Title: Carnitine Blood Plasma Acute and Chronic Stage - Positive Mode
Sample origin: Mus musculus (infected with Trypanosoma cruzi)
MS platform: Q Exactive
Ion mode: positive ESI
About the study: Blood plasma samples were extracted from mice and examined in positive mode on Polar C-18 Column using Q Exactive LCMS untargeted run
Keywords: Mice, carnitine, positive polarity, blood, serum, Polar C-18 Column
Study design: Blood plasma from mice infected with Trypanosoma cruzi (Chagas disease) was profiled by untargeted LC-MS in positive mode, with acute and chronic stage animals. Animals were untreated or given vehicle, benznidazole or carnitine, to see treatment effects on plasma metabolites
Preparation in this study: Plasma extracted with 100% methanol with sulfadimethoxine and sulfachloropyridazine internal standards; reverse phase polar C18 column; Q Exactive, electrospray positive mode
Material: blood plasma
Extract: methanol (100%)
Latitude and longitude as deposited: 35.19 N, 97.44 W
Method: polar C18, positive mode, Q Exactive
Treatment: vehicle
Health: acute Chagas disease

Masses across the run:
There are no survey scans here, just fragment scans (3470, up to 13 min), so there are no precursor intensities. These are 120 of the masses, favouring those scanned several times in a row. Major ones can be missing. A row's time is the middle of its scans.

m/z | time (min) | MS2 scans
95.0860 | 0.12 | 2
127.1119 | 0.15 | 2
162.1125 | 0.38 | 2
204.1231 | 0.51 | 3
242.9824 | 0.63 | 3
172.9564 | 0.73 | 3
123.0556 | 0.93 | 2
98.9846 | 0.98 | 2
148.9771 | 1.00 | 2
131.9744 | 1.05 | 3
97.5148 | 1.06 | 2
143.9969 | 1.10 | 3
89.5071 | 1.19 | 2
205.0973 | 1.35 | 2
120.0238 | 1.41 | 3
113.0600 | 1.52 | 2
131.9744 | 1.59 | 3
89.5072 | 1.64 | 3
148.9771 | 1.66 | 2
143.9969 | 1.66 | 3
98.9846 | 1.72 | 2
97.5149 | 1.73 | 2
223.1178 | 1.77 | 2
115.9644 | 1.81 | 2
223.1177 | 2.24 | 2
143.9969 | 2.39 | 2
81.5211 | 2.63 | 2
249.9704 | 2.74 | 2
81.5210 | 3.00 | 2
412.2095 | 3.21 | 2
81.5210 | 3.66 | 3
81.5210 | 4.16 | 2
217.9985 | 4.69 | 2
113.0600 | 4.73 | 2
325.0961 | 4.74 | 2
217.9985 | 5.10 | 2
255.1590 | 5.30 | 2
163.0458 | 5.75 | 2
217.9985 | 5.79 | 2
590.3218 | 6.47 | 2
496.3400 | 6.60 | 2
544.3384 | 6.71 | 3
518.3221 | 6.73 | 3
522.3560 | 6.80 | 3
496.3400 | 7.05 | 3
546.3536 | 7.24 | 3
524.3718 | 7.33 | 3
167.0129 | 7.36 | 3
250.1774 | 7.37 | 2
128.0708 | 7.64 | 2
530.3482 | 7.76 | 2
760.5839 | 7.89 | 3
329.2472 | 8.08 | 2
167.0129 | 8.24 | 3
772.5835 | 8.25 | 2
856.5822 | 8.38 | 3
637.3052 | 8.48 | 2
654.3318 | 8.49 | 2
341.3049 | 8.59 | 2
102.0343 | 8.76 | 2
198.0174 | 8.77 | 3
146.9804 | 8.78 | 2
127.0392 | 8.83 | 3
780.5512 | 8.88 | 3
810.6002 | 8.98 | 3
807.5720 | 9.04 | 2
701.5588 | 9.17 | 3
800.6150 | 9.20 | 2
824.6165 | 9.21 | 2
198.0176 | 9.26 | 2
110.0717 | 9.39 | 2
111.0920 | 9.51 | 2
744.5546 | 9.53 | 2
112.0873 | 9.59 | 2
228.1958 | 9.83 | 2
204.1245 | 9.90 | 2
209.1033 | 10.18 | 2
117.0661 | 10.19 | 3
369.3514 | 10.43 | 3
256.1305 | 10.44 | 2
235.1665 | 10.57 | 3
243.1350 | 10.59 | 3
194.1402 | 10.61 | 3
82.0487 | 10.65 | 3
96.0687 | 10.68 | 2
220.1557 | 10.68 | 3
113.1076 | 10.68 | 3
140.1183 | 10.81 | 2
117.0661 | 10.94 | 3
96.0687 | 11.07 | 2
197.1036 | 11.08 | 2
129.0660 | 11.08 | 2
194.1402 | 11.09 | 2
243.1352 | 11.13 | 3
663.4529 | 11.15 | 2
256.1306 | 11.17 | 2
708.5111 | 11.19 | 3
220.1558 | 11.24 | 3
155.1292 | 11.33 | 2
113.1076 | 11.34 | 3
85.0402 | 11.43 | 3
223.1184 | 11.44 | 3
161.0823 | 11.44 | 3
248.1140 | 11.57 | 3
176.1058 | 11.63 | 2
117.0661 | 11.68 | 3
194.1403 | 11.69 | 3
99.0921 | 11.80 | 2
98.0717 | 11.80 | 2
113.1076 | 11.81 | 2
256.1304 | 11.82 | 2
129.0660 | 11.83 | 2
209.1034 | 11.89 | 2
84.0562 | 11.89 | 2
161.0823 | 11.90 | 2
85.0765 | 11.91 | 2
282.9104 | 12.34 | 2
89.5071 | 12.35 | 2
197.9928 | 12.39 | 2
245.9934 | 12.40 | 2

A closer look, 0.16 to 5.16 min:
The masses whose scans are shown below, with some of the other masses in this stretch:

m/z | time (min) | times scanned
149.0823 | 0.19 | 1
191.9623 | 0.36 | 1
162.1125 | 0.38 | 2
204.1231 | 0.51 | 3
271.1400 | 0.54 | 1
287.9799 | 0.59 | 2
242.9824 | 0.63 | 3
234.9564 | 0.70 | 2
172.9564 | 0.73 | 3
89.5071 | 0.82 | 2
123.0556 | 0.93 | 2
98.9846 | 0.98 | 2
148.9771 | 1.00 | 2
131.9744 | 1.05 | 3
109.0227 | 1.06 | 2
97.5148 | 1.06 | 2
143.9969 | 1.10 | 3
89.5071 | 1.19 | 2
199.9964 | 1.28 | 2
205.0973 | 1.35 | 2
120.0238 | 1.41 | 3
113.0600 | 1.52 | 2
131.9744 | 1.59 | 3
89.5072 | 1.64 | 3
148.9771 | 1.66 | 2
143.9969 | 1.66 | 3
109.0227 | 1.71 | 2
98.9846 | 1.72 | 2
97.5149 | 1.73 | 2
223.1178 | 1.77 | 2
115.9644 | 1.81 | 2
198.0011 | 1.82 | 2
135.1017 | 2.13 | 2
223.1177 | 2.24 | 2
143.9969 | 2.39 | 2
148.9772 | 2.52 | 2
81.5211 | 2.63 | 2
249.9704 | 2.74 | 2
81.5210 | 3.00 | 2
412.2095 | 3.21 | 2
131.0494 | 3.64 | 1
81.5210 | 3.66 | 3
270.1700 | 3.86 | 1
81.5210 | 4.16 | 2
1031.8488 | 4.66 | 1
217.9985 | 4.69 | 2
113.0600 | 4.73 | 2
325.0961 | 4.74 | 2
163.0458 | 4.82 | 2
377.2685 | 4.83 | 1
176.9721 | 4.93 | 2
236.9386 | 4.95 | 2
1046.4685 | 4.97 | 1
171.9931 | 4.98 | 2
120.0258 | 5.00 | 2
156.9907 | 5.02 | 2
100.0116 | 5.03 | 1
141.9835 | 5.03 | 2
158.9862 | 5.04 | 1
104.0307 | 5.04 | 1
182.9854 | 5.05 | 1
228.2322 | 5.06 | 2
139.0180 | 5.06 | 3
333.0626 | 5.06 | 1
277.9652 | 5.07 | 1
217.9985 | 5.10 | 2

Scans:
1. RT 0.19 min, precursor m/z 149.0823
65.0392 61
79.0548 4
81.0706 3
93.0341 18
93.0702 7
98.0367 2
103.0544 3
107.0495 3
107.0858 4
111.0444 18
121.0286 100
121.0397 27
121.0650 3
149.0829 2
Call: Best ion formula, uncertain: C7H9N4+. The call may need more than this one scan.

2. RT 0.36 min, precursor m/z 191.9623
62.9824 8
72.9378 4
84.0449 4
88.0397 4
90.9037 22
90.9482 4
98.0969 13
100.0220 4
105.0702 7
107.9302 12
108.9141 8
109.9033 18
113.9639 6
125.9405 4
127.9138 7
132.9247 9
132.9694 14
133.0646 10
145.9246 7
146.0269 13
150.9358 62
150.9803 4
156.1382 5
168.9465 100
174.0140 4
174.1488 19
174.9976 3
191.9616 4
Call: Likely inorganic or metal-containing ion.

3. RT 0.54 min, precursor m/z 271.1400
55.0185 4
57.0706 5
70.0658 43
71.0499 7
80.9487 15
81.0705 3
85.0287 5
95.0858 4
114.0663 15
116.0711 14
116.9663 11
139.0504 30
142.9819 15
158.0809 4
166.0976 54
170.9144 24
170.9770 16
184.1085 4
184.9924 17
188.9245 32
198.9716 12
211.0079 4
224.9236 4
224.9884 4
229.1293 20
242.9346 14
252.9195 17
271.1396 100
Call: Best ion formula, uncertain: C11H19N4O4+. Class: Carboxylic acids and derivatives.
Fragment ions:
- m/z 271.1396 precursor
- m/z 229.1293 C9H17N4O3+ loss of C2H2O
- m/z 184.1085 C8H14N3O2+ loss of C3H5NO2
- m/z 166.0976 C8H12N3O+
- m/z 158.0809 C7H12NO3+
- m/z 139.0504 C6H7N2O2+
- m/z 116.0711 C5H10NO2+
- m/z 114.0663 C4H8N3O+
- m/z 95.0858 C7H11+
- m/z 85.0287 C4H5O2+
- m/z 81.0705 C6H9+
- m/z 71.0499 C4H7O+
- m/z 70.0658 C4H8N+
- m/z 57.0706 C4H9+
- m/z 55.0185 C3H3O+

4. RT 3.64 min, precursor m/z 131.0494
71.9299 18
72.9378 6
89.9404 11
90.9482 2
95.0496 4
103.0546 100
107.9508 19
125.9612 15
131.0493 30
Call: Ion formula C9H7O+; adduct and structure open.
Fragment ions:
- m/z 131.0493 precursor
- m/z 103.0546 C8H7+ loss of CO

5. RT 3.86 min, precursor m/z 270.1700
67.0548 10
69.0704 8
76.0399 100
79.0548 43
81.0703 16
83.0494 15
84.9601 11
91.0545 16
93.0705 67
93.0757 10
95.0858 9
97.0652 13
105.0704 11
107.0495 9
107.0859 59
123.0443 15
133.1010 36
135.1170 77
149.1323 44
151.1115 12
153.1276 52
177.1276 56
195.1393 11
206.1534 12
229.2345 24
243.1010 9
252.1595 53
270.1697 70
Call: Likely formula C14H23NO4 ([M+H]+, ion C14H24NO4+). Class: Carboxylic acids and derivatives.
Fragment ions:
- m/z 270.1697 precursor
- m/z 252.1595 C14H22NO3+ loss of H2O
- m/z 195.1393 C12H19O2+ loss of C2H5NO2
- m/z 177.1276 C12H17O+ loss of C2H7NO3
- m/z 153.1276 C10H17O+
- m/z 151.1115 C10H15O+
- m/z 149.1323 C11H17+
- m/z 135.1170 C10H15+
- m/z 133.1010 C10H13+
- m/z 123.0443 C7H7O2+
- m/z 107.0859 C8H11+
- m/z 107.0495 C7H7O+
- m/z 105.0704 C8H9+
- m/z 97.0652 C6H9O+
- m/z 95.0858 C7H11+
- m/z 93.0705 C7H9+
- m/z 91.0545 C7H7+
- m/z 83.0494 C5H7O+
- m/z 81.0703 C6H9+
- m/z 79.0548 C6H7+
- m/z 76.0399 C2H6NO2+
- m/z 69.0704 C5H9+
- m/z 67.0548 C5H7+
Ranked candidates for C14H23NO4 [M+H]+:
- CCCCCC1C(=O)CCC1CC(=O)NCC(=O)O (in silico): 12%
- other: 88%

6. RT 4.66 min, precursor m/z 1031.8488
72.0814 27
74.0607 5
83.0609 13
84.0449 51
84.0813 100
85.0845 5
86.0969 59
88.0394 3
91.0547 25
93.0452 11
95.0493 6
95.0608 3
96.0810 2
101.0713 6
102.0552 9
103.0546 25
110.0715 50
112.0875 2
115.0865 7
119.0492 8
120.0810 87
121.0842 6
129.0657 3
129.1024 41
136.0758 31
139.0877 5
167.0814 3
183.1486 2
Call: Fragments with one fitting formula: 120.0810 C8H10N+, 115.0865 C5H11N2O+, 110.0715 C5H8N3+, 103.0546 C8H7+, 102.0552 C4H8NO2+, 101.0713 C4H9N2O+, 95.0493 C6H7O+, 93.0452 C5H5N2+, 91.0547 C7H7+, 86.0969 C5H12N+, 84.0813 C5H10N+, 84.0449 C4H6NO+, 83.0609 C4H7N2+, 72.0814 C4H10N+.

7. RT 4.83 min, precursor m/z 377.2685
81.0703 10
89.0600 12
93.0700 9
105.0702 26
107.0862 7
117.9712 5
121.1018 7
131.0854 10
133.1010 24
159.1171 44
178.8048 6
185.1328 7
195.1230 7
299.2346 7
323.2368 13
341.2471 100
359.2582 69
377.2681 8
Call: Ion formula C23H37O4+; adduct and structure open. Class: Steroids and steroid derivatives.
Fragment ions:
- m/z 377.2681 precursor
- m/z 359.2582 C23H35O3+ loss of H2O
- m/z 341.2471 C23H33O2+ loss of 2 H2O
- m/z 323.2368 C23H31O+ loss of 3 H2O
- m/z 185.1328 C14H17+
- m/z 159.1171 C12H15+
- m/z 133.1010 C10H13+
- m/z 131.0854 C10H11+
- m/z 121.1018 C9H13+
- m/z 107.0862 C8H11+
- m/z 105.0702 C8H9+
- m/z 93.0700 C7H9+
- m/z 81.0703 C6H9+

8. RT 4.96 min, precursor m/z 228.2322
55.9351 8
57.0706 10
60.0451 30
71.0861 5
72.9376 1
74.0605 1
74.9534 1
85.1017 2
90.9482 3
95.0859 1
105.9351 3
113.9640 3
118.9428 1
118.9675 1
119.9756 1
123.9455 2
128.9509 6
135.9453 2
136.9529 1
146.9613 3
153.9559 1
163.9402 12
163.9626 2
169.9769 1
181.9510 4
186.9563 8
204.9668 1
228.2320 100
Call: [M+H]+ of C14H29NO; a weak lead is N-dodecylacetamide, CCCCCCCCCCCCNC(C)=O or something close to it.
Fragment ions:
- m/z 228.2320 precursor
- m/z 95.0859 C7H11+
- m/z 85.1017 C6H13+
- m/z 71.0861 C5H11+
- m/z 60.0451 C2H6NO+
- m/z 57.0706 C4H9+

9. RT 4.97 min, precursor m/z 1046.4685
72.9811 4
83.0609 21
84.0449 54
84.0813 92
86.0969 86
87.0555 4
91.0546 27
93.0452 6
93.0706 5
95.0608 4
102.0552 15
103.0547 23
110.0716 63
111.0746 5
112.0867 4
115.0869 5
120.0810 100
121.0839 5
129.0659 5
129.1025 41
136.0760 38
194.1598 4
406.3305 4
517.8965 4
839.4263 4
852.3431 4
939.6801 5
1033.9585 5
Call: Fragments with one fitting formula: 136.0760 C8H10NO+, 129.1025 C6H13N2O+, 129.0659 C5H9N2O2+, 120.0810 C8H10N+, 115.0869 C5H11N2O+, 110.0716 C5H8N3+, 103.0547 C8H7+, 102.0552 C4H8NO2+, 93.0452 C5H5N2+, 91.0546 C7H7+, 86.0969 C5H12N+, 84.0813 C5H10N+, 84.0449 C4H6NO+, 83.0609 C4H7N2+.

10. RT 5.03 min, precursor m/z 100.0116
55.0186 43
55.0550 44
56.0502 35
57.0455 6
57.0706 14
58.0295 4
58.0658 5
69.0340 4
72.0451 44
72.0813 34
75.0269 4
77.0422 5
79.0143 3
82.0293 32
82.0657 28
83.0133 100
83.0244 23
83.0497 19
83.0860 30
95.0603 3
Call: No annotation.

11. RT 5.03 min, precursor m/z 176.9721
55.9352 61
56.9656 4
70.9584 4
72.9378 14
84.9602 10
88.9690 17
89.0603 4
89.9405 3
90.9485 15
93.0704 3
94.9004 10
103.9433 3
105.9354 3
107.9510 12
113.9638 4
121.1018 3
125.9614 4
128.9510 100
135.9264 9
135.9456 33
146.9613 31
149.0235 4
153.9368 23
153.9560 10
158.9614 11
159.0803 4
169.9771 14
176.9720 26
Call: Likely inorganic or metal-containing ion.

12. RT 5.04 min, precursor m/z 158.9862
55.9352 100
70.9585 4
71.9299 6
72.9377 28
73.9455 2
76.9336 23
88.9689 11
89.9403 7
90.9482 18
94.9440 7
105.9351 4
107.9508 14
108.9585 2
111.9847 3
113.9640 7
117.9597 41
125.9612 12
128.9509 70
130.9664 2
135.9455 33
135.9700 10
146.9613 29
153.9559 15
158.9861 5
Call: Likely inorganic or metal-containing ion.

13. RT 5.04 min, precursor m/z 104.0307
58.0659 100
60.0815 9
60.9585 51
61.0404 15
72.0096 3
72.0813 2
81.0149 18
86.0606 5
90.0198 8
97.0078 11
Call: No annotation.

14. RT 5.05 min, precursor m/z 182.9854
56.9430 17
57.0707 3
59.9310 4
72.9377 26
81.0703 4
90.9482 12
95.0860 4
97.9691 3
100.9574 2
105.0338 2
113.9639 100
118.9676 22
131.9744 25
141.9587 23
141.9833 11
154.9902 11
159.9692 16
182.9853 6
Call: Likely inorganic or metal-containing ion.

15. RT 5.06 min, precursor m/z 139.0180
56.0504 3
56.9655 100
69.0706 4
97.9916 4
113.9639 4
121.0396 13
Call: Probably not a sample metabolite as such: calcium adduct ion, CaC4H7N2O+.

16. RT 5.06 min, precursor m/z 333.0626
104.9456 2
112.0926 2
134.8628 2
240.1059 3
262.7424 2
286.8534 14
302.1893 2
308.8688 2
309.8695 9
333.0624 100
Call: Likely inorganic or metal-containing ion. This scan alone may not settle the call.

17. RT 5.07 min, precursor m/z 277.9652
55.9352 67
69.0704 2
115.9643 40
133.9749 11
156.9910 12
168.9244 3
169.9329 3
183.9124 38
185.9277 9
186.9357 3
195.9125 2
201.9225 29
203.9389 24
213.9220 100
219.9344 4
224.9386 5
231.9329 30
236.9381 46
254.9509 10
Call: Likely inorganic or metal-containing ion.

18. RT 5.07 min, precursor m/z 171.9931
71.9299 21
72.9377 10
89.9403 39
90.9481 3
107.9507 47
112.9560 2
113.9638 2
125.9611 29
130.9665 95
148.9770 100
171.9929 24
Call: Likely inorganic or metal-containing ion.

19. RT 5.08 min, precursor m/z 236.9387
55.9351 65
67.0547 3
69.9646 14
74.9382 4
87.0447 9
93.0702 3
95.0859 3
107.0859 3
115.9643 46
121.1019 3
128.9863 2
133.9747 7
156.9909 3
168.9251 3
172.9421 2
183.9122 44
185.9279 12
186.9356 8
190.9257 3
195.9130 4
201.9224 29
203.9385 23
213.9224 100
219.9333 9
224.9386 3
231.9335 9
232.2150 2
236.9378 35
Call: Likely inorganic or metal-containing ion.

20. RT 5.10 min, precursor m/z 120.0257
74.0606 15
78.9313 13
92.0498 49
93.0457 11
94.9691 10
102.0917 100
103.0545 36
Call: Not annotated.

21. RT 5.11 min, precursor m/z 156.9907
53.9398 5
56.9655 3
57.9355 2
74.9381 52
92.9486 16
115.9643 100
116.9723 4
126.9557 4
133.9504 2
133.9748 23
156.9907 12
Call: Likely inorganic or metal-containing ion.

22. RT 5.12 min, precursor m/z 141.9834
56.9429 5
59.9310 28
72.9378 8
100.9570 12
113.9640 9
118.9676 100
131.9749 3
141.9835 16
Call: Likely inorganic or metal-containing ion.

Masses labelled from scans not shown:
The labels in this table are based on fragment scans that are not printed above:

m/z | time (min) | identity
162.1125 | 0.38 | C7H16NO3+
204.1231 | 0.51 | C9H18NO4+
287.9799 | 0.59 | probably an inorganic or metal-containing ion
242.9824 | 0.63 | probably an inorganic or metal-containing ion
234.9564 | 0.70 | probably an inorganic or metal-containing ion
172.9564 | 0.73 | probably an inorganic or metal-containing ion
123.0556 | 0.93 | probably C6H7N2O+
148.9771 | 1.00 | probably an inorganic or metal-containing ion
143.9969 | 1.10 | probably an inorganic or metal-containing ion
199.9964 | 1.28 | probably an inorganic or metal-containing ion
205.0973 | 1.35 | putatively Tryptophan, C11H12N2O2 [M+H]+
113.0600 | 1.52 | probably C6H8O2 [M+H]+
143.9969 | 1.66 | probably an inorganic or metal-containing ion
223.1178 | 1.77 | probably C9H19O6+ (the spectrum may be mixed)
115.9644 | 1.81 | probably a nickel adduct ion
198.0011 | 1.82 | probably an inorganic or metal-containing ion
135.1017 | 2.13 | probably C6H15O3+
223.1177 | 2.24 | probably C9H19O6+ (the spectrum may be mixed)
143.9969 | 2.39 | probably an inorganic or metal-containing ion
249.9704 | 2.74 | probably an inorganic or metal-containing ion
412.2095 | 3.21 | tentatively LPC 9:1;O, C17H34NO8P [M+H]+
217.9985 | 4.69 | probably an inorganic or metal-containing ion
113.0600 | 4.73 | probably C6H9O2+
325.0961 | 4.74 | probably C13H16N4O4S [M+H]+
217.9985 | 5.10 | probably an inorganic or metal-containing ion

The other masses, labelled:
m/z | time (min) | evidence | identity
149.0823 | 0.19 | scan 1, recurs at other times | tentatively C7H9N4+ (perhaps background, or a peak's tail)
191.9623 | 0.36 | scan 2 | probably an inorganic or metal-containing ion
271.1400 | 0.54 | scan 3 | tentatively C11H19N4O4+
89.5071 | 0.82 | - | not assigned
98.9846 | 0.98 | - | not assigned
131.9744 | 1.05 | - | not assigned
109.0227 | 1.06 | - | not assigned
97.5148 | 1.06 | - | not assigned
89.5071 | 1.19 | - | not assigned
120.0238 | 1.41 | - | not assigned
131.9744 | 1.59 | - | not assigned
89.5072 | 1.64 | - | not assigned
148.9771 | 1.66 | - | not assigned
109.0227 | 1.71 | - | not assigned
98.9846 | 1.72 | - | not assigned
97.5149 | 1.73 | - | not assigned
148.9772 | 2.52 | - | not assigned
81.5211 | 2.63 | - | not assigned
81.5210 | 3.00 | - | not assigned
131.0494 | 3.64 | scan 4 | C9H7O+
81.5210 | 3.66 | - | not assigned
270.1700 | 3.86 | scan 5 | probably C14H23NO4 [M+H]+
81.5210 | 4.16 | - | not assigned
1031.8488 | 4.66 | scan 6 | not assigned
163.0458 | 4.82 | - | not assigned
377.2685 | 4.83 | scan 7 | C23H37O4+
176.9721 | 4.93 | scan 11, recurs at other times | probably an inorganic or metal-containing ion (perhaps background, or a peak's tail)
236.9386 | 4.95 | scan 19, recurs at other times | probably an inorganic or metal-containing ion (perhaps background, or a peak's tail)
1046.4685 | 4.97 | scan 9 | not assigned
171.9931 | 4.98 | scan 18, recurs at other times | probably an inorganic or metal-containing ion (perhaps background, or a peak's tail)
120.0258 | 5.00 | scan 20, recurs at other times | not assigned (perhaps background, or a peak's tail)
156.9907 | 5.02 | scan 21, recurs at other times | probably an inorganic or metal-containing ion (perhaps background, or a peak's tail)
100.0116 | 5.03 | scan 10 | not assigned
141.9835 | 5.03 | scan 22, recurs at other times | probably an inorganic or metal-containing ion (perhaps background, or a peak's tail)
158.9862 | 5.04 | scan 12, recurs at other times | probably an inorganic or metal-containing ion (perhaps background, or a peak's tail)
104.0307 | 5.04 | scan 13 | not assigned
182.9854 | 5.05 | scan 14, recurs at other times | probably an inorganic or metal-containing ion (perhaps background, or a peak's tail)
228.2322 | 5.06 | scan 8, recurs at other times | tentatively N-dodecylacetamide or an isomer, C14H29NO [M+H]+, usually a lab contaminant (perhaps background, or a peak's tail)
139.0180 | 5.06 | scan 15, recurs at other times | probably a calcium adduct ion (perhaps background, or a peak's tail)
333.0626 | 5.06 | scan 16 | probably an inorganic or metal-containing ion
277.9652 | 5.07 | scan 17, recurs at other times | probably an inorganic or metal-containing ion (perhaps background, or a peak's tail)